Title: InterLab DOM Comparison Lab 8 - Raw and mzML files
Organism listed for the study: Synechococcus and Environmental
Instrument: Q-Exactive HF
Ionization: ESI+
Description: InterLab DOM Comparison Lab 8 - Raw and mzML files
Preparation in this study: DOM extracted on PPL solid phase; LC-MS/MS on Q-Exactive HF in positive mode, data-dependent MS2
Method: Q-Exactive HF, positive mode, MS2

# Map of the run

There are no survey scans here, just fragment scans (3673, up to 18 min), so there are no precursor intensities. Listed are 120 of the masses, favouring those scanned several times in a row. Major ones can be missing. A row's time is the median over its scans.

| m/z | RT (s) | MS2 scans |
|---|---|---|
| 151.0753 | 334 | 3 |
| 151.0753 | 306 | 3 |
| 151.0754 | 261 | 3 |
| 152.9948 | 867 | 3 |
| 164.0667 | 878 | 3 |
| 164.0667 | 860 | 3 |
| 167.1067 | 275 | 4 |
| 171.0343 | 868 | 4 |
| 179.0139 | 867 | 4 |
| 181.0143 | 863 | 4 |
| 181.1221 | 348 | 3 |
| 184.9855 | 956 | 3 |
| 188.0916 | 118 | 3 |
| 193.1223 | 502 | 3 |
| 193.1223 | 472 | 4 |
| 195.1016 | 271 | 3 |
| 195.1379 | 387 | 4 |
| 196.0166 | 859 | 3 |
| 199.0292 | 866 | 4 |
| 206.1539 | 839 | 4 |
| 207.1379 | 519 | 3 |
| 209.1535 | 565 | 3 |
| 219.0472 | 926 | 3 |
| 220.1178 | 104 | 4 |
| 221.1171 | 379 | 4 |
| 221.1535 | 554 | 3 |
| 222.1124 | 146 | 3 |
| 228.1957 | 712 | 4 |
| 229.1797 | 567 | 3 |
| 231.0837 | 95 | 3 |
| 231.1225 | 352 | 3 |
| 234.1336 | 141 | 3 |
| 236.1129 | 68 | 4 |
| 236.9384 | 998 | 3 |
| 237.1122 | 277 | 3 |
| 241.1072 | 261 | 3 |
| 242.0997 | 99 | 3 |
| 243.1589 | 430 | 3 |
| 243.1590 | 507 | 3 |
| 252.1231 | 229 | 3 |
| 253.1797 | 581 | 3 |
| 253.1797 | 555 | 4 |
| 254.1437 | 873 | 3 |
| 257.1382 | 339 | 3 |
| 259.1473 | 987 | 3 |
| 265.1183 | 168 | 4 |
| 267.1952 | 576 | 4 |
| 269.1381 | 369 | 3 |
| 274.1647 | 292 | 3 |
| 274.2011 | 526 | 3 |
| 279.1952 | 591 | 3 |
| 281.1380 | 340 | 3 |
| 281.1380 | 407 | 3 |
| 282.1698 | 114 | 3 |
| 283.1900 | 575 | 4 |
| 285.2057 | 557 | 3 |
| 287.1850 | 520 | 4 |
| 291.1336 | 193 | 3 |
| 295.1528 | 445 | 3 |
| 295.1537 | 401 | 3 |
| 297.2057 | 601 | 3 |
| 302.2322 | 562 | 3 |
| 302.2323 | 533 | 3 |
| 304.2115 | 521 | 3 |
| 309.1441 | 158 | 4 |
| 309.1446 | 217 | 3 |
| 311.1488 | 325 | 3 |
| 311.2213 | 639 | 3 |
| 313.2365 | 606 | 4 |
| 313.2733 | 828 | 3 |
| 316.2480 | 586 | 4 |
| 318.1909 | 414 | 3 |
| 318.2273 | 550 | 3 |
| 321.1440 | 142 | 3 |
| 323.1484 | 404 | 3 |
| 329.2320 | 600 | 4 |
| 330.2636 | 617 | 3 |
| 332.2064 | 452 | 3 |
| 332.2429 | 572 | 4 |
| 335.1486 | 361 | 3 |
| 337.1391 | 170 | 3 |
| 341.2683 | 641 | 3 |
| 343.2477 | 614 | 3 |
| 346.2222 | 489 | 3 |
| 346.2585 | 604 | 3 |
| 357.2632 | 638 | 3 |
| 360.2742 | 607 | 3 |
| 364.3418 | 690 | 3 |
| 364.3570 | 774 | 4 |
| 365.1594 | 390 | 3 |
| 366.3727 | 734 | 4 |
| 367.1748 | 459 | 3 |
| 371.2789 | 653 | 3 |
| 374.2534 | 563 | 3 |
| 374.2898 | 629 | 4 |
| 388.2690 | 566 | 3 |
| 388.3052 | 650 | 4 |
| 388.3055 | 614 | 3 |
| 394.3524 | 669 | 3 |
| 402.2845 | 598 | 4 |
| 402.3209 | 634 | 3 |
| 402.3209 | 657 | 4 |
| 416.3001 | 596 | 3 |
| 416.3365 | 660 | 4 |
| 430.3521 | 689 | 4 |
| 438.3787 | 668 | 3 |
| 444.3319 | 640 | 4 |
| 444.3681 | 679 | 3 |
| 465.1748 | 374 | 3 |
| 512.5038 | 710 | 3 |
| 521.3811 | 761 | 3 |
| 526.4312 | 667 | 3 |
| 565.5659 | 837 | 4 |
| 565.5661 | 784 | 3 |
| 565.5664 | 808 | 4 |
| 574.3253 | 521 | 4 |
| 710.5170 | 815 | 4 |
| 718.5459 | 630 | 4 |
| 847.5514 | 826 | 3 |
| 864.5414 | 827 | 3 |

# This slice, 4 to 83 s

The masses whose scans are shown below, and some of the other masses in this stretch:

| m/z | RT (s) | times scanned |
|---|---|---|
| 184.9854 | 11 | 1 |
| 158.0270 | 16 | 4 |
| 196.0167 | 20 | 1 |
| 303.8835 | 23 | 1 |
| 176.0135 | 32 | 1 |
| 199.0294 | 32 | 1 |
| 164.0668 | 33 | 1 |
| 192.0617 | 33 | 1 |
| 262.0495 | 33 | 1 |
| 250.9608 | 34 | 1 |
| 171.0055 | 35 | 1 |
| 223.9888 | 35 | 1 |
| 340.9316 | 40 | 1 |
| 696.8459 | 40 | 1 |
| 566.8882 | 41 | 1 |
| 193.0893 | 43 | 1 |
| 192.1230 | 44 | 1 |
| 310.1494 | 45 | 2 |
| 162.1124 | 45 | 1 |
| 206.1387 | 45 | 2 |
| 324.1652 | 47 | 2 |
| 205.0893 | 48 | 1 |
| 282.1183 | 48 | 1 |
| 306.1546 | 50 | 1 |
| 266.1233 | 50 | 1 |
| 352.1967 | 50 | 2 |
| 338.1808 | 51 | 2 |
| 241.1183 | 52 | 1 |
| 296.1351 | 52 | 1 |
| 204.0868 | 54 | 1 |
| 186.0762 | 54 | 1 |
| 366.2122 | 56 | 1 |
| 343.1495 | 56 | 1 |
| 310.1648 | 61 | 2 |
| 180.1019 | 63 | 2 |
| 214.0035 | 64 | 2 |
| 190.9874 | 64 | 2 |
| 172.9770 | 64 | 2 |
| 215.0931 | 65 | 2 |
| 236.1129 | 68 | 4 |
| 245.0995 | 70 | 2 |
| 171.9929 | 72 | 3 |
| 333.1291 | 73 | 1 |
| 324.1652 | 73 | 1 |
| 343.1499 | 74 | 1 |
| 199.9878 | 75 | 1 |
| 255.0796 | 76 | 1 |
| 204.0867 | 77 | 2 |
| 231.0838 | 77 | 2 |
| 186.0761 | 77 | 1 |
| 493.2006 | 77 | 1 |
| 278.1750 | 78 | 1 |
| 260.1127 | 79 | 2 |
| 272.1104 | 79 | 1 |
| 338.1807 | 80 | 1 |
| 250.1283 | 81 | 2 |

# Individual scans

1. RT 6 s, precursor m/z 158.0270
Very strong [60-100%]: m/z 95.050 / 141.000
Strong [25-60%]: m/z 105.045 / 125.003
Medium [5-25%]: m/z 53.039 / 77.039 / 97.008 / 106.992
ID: Ion formula C6H8NO2S+; adduct and structure open. Likely class: Benzene and substituted derivatives.
Peaks: 141.000 = C6H5O2S+ loss of NH3; 95.050 = C6H7O+ loss of HNOS; 77.039 = C6H5+ loss of H3NO2S; 53.039 = C4H5+

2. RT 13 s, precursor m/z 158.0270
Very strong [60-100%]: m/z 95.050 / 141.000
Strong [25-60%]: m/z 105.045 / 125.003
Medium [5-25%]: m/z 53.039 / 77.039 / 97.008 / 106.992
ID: Ion formula C6H8NO2S+; adduct and structure open. Likely class: Benzene and substituted derivatives.
Peaks: 141.000 = C6H5O2S+ loss of NH3; 95.050 = C6H7O+ loss of HNOS; 77.039 = C6H5+ loss of H3NO2S; 53.039 = C4H5+

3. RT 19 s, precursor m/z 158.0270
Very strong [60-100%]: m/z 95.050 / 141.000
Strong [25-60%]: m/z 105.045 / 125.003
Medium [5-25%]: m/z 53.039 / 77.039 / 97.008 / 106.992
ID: Ion formula C6H8NO2S+; adduct and structure open. Likely class: Benzene and substituted derivatives.
Peaks: 141.000 = C6H5O2S+ loss of NH3; 95.050 = C6H7O+ loss of HNOS; 77.039 = C6H5+ loss of H3NO2S; 53.039 = C4H5+

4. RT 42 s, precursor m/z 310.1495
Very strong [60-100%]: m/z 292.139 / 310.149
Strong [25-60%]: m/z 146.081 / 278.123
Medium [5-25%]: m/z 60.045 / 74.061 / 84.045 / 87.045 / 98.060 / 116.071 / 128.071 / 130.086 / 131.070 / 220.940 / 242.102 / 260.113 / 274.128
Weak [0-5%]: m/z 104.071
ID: Ion formula C12H24NO8+; adduct and structure open.
Peaks: 310.149 = C12H24NO8+ (precursor); 292.139 = C12H22NO7+ loss of H2O; 278.123 = C11H20NO7+ loss of CH4O; 274.128 = C12H20NO6+ loss of 2 H2O; 260.113 = C11H18NO6+; 242.102 = C11H16NO5+; 146.081 = C6H12NO3+; 131.070 = C6H11O3+; 130.086 = C6H12NO2+; 128.071 = C6H10NO2+; 116.071 = C5H10NO2+; 104.071 = C4H10NO2+; 98.060 = C5H8NO+; 87.045 = C4H7O2+; 84.045 = C4H6NO+; 74.061 = C3H8NO+; 60.045 = C2H6NO+

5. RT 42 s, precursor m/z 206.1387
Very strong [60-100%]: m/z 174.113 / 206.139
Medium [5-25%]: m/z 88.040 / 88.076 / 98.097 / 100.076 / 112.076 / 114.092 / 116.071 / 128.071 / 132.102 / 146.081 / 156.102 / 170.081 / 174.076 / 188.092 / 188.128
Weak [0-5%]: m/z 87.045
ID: Ion formula C9H20NO4+; adduct and structure open.
Peaks: 206.139 = C9H20NO4+ (precursor); 188.128 = C9H18NO3+ loss of H2O; 174.113 = C8H16NO3+ loss of CH4O; 156.102 = C8H14NO2+; 146.081 = C6H12NO3+ loss of C3H8O; 132.102 = C6H14NO2+ loss of C3H6O2; 128.071 = C6H10NO2+; 116.071 = C5H10NO2+ loss of C4H10O2; 114.092 = C6H12NO+ loss of C3H8O3; 112.076 = C6H10NO+; 100.076 = C5H10NO+; 98.097 = C6H12N+; 88.076 = C4H10NO+; 88.040 = C3H6NO2+; 87.045 = C4H7O2+

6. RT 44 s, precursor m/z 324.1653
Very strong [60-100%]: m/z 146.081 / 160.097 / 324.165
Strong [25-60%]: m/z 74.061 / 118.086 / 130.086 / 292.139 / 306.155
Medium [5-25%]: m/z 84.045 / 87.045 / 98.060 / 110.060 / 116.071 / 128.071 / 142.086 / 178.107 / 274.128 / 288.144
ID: Ion formula C13H26NO8+; adduct and structure open.
Peaks: 324.165 = C13H26NO8+ (precursor); 306.155 = C13H24NO7+ loss of H2O; 292.139 = C12H22NO7+ loss of CH4O; 288.144 = C13H22NO6+ loss of 2 H2O; 274.128 = C12H20NO6+; 178.107 = C7H16NO4+; 160.097 = C7H14NO3+; 146.081 = C6H12NO3+; 142.086 = C7H12NO2+; 130.086 = C6H12NO2+; 128.071 = C6H10NO2+; 118.086 = C5H12NO2+; 116.071 = C5H10NO2+; 110.060 = C6H8NO+; 98.060 = C5H8NO+; 87.045 = C4H7O2+; 84.045 = C4H6NO+; 74.061 = C3H8NO+

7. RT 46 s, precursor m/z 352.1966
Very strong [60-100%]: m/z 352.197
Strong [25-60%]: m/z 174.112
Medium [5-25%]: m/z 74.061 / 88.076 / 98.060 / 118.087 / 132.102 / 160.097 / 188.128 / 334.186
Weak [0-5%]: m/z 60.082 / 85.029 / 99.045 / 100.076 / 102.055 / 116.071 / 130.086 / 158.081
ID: Ion formula C15H30NO8+; adduct and structure open. Likely class: Organooxygen compounds.
Peaks: 352.197 = C15H30NO8+ (precursor); 334.186 = C15H28NO7+ loss of H2O; 188.128 = C9H18NO3+; 174.112 = C8H16NO3+; 160.097 = C7H14NO3+; 158.081 = C7H12NO3+; 132.102 = C6H14NO2+; 130.086 = C6H12NO2+; 118.087 = C5H12NO2+; 116.071 = C5H10NO2+; 102.055 = C4H8NO2+; 100.076 = C5H10NO+; 99.045 = C5H7O2+; 98.060 = C5H8NO+; 88.076 = C4H10NO+; 85.029 = C4H5O2+; 74.061 = C3H8NO+; 60.082 = C3H10N+

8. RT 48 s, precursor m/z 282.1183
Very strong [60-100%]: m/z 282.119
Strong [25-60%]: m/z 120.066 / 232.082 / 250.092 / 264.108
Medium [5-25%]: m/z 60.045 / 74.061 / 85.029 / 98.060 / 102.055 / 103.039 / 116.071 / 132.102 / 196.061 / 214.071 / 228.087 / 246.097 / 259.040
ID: Likely formula C10H19NO8 ([M+H]+, ion C10H20NO8+).
Peaks: 282.119 = C10H20NO8+ (precursor); 264.108 = C10H18NO7+ loss of H2O; 250.092 = C9H16NO7+ loss of CH4O; 246.097 = C10H16NO6+ loss of 2 H2O; 232.082 = C9H14NO6+; 228.087 = C10H14NO5+ loss of 3 H2O; 214.071 = C9H12NO5+; 196.061 = C9H10NO4+; 132.102 = C6H14NO2+; 120.066 = C4H10NO3+; 116.071 = C5H10NO2+; 103.039 = C4H7O3+; 102.055 = C4H8NO2+; 98.060 = C5H8NO+; 85.029 = C4H5O2+; 74.061 = C3H8NO+; 60.045 = C2H6NO+

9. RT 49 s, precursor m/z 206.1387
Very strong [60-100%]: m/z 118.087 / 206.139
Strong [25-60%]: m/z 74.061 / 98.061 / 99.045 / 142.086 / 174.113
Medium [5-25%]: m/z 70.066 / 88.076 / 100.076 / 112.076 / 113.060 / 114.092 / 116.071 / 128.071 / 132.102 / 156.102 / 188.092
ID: Ion formula C9H20NO4+; adduct and structure open.
Peaks: 206.139 = C9H20NO4+ (precursor); 174.113 = C8H16NO3+ loss of CH4O; 156.102 = C8H14NO2+; 142.086 = C7H12NO2+; 132.102 = C6H14NO2+ loss of C3H6O2; 128.071 = C6H10NO2+; 118.087 = C5H12NO2+ loss of C4H8O2; 116.071 = C5H10NO2+ loss of C4H10O2; 114.092 = C6H12NO+ loss of C3H8O3; 113.060 = C6H9O2+; 112.076 = C6H10NO+; 100.076 = C5H10NO+; 99.045 = C5H7O2+; 98.061 = C5H8NO+; 88.076 = C4H10NO+; 74.061 = C3H8NO+; 70.066 = C4H8N+

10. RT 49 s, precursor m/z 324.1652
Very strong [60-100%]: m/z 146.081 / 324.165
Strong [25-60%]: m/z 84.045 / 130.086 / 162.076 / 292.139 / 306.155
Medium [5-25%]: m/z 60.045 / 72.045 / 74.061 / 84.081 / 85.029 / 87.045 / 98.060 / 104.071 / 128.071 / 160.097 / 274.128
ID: Ion formula C13H26NO8+; adduct and structure open. Likely class: Organooxygen compounds.
Peaks: 324.165 = C13H26NO8+ (precursor); 306.155 = C13H24NO7+ loss of H2O; 292.139 = C12H22NO7+ loss of CH4O; 274.128 = C12H20NO6+; 162.076 = C6H12NO4+; 160.097 = C7H14NO3+; 146.081 = C6H12NO3+; 130.086 = C6H12NO2+; 128.071 = C6H10NO2+; 104.071 = C4H10NO2+; 98.060 = C5H8NO+; 87.045 = C4H7O2+; 85.029 = C4H5O2+; 84.081 = C5H10N+; 84.045 = C4H6NO+; 74.061 = C3H8NO+; 72.045 = C3H6NO+; 60.045 = C2H6NO+

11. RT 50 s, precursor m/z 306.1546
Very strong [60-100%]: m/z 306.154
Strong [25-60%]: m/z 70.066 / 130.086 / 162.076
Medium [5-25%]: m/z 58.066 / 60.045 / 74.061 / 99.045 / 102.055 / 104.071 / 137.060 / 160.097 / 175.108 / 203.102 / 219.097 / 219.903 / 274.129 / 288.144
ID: Best ion formula, uncertain: C13H24NO7+.
Peaks: 306.154 = C13H24NO7+ (precursor); 274.129 = C12H20NO6+ loss of CH4O; 162.076 = C6H12NO4+; 160.097 = C7H14NO3+; 137.060 = C8H9O2+; 130.086 = C6H12NO2+; 104.071 = C4H10NO2+; 102.055 = C4H8NO2+; 99.045 = C5H7O2+; 74.061 = C3H8NO+; 70.066 = C4H8N+; 60.045 = C2H6NO+; 58.066 = C3H8N+

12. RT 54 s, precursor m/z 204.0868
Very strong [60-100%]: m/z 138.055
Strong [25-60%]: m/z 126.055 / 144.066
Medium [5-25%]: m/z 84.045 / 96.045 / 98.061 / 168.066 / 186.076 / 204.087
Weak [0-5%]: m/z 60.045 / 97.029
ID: Ion formula C8H14NO5+; adduct and structure open. Likely class: Organooxygen compounds. May be an in-source fragment.
Peaks: 204.087 = C8H14NO5+ (precursor); 186.076 = C8H12NO4+ loss of H2O; 168.066 = C8H10NO3+ loss of 2 H2O; 144.066 = C6H10NO3+ loss of C2H4O2; 138.055 = C7H8NO2+; 126.055 = C6H8NO2+ loss of C2H6O3; 98.061 = C5H8NO+; 97.029 = C5H5O2+; 96.045 = C5H6NO+; 84.045 = C4H6NO+; 60.045 = C2H6NO+

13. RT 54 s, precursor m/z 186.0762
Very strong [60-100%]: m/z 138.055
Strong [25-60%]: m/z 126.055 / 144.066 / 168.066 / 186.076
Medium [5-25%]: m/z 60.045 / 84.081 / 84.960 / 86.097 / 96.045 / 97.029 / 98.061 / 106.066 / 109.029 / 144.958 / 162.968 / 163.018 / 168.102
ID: Ion formula C8H12NO4+; adduct and structure open. May be an in-source fragment.
Peaks: 186.076 = C8H12NO4+ (precursor); 168.066 = C8H10NO3+ loss of H2O; 144.066 = C6H10NO3+ loss of C2H2O; 138.055 = C7H8NO2+ loss of CH4O2; 126.055 = C6H8NO2+ loss of C2H4O2; 109.029 = C6H5O2+ loss of C2H7NO2; 106.066 = C7H8N+ loss of CH4O4; 98.061 = C5H8NO+ loss of C3H4O3; 97.029 = C5H5O2+ loss of C3H7NO2; 96.045 = C5H6NO+ loss of C3H6O3; 86.097 = C5H12N+ loss of C3O4; 84.081 = C5H10N+; 60.045 = C2H6NO+

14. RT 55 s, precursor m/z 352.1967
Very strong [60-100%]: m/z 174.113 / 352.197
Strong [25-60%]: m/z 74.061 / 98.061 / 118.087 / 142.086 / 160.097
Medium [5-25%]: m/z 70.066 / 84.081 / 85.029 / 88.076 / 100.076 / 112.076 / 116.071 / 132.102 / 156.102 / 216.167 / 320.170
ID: Likely formula C15H29NO8 ([M+H]+, ion C15H30NO8+). Likely class: Organooxygen compounds.
Peaks: 352.197 = C15H30NO8+ (precursor); 320.170 = C14H26NO7+ loss of CH4O; 174.113 = C8H16NO3+; 160.097 = C7H14NO3+; 156.102 = C8H14NO2+; 142.086 = C7H12NO2+; 132.102 = C6H14NO2+; 118.087 = C5H12NO2+; 116.071 = C5H10NO2+; 112.076 = C6H10NO+; 100.076 = C5H10NO+; 98.061 = C5H8NO+; 88.076 = C4H10NO+; 85.029 = C4H5O2+; 84.081 = C5H10N+; 74.061 = C3H8NO+; 70.066 = C4H8N+

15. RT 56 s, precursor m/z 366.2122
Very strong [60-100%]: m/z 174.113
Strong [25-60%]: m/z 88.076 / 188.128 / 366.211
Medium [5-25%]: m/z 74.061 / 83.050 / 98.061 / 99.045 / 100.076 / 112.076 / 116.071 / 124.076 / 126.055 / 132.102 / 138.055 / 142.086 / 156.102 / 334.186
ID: Likely formula C16H31NO8 ([M+H]+, ion C16H32NO8+). Likely class: Organooxygen compounds.
Peaks: 366.211 = C16H32NO8+ (precursor); 334.186 = C15H28NO7+ loss of CH4O; 188.128 = C9H18NO3+; 174.113 = C8H16NO3+; 156.102 = C8H14NO2+; 142.086 = C7H12NO2+; 138.055 = C7H8NO2+; 132.102 = C6H14NO2+; 126.055 = C6H8NO2+; 124.076 = C7H10NO+; 116.071 = C5H10NO2+; 112.076 = C6H10NO+; 100.076 = C5H10NO+; 99.045 = C5H7O2+; 98.061 = C5H8NO+; 88.076 = C4H10NO+; 83.050 = C5H7O+; 74.061 = C3H8NO+

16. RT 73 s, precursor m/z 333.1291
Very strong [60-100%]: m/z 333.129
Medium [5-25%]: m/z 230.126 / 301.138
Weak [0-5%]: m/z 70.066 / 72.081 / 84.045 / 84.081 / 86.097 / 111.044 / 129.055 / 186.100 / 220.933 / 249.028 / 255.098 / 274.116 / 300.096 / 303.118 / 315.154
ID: By mass alone: 129.055 C6H9O3+, 111.044 C6H7O2+, 86.097 C5H12N+, 84.081 C5H10N+, 84.045 C4H6NO+, 72.081 C4H10N+, 70.066 C4H8N+. Possible markers: 86.097 (leucine or isoleucine immonium), 84.081 (lysine or pipecolate immonium), 84.045 (glutamate or glutamine fragment).

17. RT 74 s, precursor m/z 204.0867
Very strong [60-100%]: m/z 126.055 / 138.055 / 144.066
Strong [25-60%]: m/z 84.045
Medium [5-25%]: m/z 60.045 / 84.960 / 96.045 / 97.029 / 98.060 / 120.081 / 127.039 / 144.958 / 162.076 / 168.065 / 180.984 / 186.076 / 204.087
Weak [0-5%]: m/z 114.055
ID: Ion formula C8H14NO5+; adduct and structure open. Likely class: Organooxygen compounds. May be an in-source fragment.
Peaks: 204.087 = C8H14NO5+ (precursor); 186.076 = C8H12NO4+ loss of H2O; 168.065 = C8H10NO3+ loss of 2 H2O; 162.076 = C6H12NO4+ loss of C2H2O; 144.066 = C6H10NO3+ loss of C2H4O2; 138.055 = C7H8NO2+; 127.039 = C6H7O3+ loss of C2H7NO2; 126.055 = C6H8NO2+ loss of C2H6O3; 114.055 = C5H8NO2+ loss of C3H6O3; 98.060 = C5H8NO+; 97.029 = C5H5O2+; 96.045 = C5H6NO+; 84.045 = C4H6NO+; 60.045 = C2H6NO+

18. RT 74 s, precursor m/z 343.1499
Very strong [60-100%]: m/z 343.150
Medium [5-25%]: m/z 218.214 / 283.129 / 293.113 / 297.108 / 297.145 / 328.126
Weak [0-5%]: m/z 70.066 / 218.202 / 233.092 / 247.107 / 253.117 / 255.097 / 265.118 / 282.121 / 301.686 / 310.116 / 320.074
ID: Likely formula C15H22N2O7 ([M+H]+, ion C15H23N2O7+). Likely class: Carboxylic acids and derivatives.
Peaks: 343.150 = C15H23N2O7+ (precursor); 310.116 = C14H18N2O6+•; 297.145 = C14H21N2O5+ loss of CH2O2; 297.108 = C13H17N2O6+ loss of C2H6O; 293.113 = C14H17N2O5+; 283.129 = C13H19N2O5+ loss of C2H4O2; 282.121 = C13H18N2O5+•; 265.118 = C13H17N2O4+ loss of C2H6O3; 247.107 = C13H15N2O3+; 70.066 = C4H8N+

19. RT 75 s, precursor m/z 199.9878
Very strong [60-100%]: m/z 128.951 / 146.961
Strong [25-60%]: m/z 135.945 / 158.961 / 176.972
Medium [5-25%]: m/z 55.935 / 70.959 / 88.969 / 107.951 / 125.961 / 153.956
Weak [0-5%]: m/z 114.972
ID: Reads as inorganic or metal-containing ion.

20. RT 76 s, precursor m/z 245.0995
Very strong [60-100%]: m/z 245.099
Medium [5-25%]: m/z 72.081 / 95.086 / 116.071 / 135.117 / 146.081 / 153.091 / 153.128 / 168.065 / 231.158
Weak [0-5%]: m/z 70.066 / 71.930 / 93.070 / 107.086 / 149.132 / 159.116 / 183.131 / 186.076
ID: By mass alone: 168.065 C8H10NO3+, 116.071 C5H10NO2+, 107.086 C8H11+, 95.086 C7H11+, 93.070 C7H9+, 72.081 C4H10N+.

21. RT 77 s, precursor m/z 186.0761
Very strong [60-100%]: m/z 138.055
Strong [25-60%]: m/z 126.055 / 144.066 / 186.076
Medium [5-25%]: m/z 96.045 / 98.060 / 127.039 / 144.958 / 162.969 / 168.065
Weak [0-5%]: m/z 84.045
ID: Ion formula C8H12NO4+; adduct and structure open. Likely class: Organooxygen compounds. May be an in-source fragment.
Peaks: 186.076 = C8H12NO4+ (precursor); 168.065 = C8H10NO3+ loss of H2O; 144.066 = C6H10NO3+ loss of C2H2O; 138.055 = C7H8NO2+ loss of CH4O2; 127.039 = C6H7O3+ loss of C2H5NO; 126.055 = C6H8NO2+ loss of C2H4O2; 98.060 = C5H8NO+ loss of C3H4O3; 96.045 = C5H6NO+ loss of C3H6O3; 84.045 = C4H6NO+

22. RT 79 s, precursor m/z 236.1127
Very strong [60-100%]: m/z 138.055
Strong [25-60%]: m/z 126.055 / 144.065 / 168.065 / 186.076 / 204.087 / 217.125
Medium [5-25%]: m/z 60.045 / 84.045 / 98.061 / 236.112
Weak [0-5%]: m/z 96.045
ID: Likely Methyl 2-acetamido-2-deoxy-glucopyranoside, COC1OC(CO)C(O)C(O)C1NC(C)=O or a close isomer (C9H17NO6, [M+H]+). Likely class: Organooxygen compounds.
Peaks: 236.112 = C9H18NO6+ (precursor); 204.087 = C8H14NO5+ loss of CH4O; 186.076 = C8H12NO4+; 168.065 = C8H10NO3+; 144.065 = C6H10NO3+ loss of C3H8O3; 138.055 = C7H8NO2+; 126.055 = C6H8NO2+; 98.061 = C5H8NO+; 96.045 = C5H6NO+; 84.045 = C4H6NO+; 60.045 = C2H6NO+

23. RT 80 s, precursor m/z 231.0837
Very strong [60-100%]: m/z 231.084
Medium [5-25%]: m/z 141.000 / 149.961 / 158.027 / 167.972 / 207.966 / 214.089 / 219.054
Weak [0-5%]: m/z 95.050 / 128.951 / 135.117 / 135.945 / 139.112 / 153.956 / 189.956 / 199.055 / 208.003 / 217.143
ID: Best ion formula, uncertain: C8H16NaO6+. This spectrum alone may not be enough to confirm it.

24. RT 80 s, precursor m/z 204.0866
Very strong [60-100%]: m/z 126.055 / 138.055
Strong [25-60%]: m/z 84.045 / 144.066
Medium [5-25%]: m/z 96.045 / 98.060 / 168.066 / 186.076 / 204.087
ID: Ion formula C8H14NO5+; adduct and structure open. Likely class: Organooxygen compounds. May be an in-source fragment.
Peaks: 204.087 = C8H14NO5+ (precursor); 186.076 = C8H12NO4+ loss of H2O; 168.066 = C8H10NO3+ loss of 2 H2O; 144.066 = C6H10NO3+ loss of C2H4O2; 138.055 = C7H8NO2+; 126.055 = C6H8NO2+ loss of C2H6O3; 98.060 = C5H8NO+; 96.045 = C5H6NO+; 84.045 = C4H6NO+

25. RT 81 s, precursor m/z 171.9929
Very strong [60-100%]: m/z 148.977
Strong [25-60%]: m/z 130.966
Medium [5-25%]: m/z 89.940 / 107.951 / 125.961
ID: Reads as inorganic or metal-containing ion.

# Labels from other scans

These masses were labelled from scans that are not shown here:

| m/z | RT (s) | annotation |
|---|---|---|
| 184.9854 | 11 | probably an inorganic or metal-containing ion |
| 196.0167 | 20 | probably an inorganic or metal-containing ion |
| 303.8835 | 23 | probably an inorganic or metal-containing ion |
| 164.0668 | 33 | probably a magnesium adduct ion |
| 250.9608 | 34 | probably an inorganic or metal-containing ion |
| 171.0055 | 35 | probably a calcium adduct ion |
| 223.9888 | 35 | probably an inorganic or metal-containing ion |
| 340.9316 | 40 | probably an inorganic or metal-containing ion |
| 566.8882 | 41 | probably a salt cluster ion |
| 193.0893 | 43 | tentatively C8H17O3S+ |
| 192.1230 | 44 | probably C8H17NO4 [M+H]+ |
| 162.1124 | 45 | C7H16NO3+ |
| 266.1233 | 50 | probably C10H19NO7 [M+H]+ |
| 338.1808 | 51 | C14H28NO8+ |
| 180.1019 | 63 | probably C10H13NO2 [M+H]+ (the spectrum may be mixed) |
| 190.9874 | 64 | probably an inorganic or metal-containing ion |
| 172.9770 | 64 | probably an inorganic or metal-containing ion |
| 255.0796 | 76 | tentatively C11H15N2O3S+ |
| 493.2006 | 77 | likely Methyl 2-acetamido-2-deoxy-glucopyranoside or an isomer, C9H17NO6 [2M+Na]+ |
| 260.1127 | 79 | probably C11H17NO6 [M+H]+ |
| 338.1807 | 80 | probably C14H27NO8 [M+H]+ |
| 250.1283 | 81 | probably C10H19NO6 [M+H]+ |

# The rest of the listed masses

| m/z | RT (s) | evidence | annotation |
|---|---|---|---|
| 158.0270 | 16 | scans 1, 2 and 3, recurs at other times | C6H8NO2S+ (perhaps background, or a peak's tail) |
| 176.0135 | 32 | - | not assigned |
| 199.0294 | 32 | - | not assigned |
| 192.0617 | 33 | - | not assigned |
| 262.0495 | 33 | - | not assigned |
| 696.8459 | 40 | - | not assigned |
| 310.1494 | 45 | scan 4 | C12H24NO8+ |
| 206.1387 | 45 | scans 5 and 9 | C9H20NO4+ |
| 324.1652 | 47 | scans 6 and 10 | C13H26NO8+ |
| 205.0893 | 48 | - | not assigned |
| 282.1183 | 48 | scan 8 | probably C10H19NO8 [M+H]+ |
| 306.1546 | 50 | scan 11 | tentatively C13H24NO7+ |
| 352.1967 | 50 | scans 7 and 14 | probably C15H29NO8 [M+H]+ |
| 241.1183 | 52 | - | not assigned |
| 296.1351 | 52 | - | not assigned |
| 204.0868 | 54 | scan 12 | C8H14NO5+ |
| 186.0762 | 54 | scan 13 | C8H12NO4+ |
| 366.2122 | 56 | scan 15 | probably C16H31NO8 [M+H]+ |
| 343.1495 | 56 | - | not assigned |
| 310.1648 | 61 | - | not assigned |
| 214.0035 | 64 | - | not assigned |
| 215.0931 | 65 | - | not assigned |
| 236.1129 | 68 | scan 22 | likely Methyl 2-acetamido-2-deoxy-glucopyranoside or an isomer, C9H17NO6 [M+H]+ |
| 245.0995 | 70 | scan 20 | not assigned |
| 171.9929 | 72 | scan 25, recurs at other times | probably an inorganic or metal-containing ion (perhaps background, or a peak's tail) |
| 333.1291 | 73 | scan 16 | not assigned |
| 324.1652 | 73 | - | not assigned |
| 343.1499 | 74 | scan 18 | probably C15H22N2O7 [M+H]+ |
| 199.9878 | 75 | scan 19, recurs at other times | probably an inorganic or metal-containing ion (perhaps background, or a peak's tail) |
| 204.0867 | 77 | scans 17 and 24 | C8H14NO5+ |
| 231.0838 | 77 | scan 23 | tentatively C8H16NaO6+ |
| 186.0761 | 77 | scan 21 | C8H12NO4+ |
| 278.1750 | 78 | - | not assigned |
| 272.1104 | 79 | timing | probably [M+Na]+ of the molecule that gives 250.1283 (C10H19NO6) |

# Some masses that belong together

- At 81 s, 2 masses probably come from one molecule, C10H19NO6: 250.1283 [M+H]+ and 272.1104 [M+Na]+.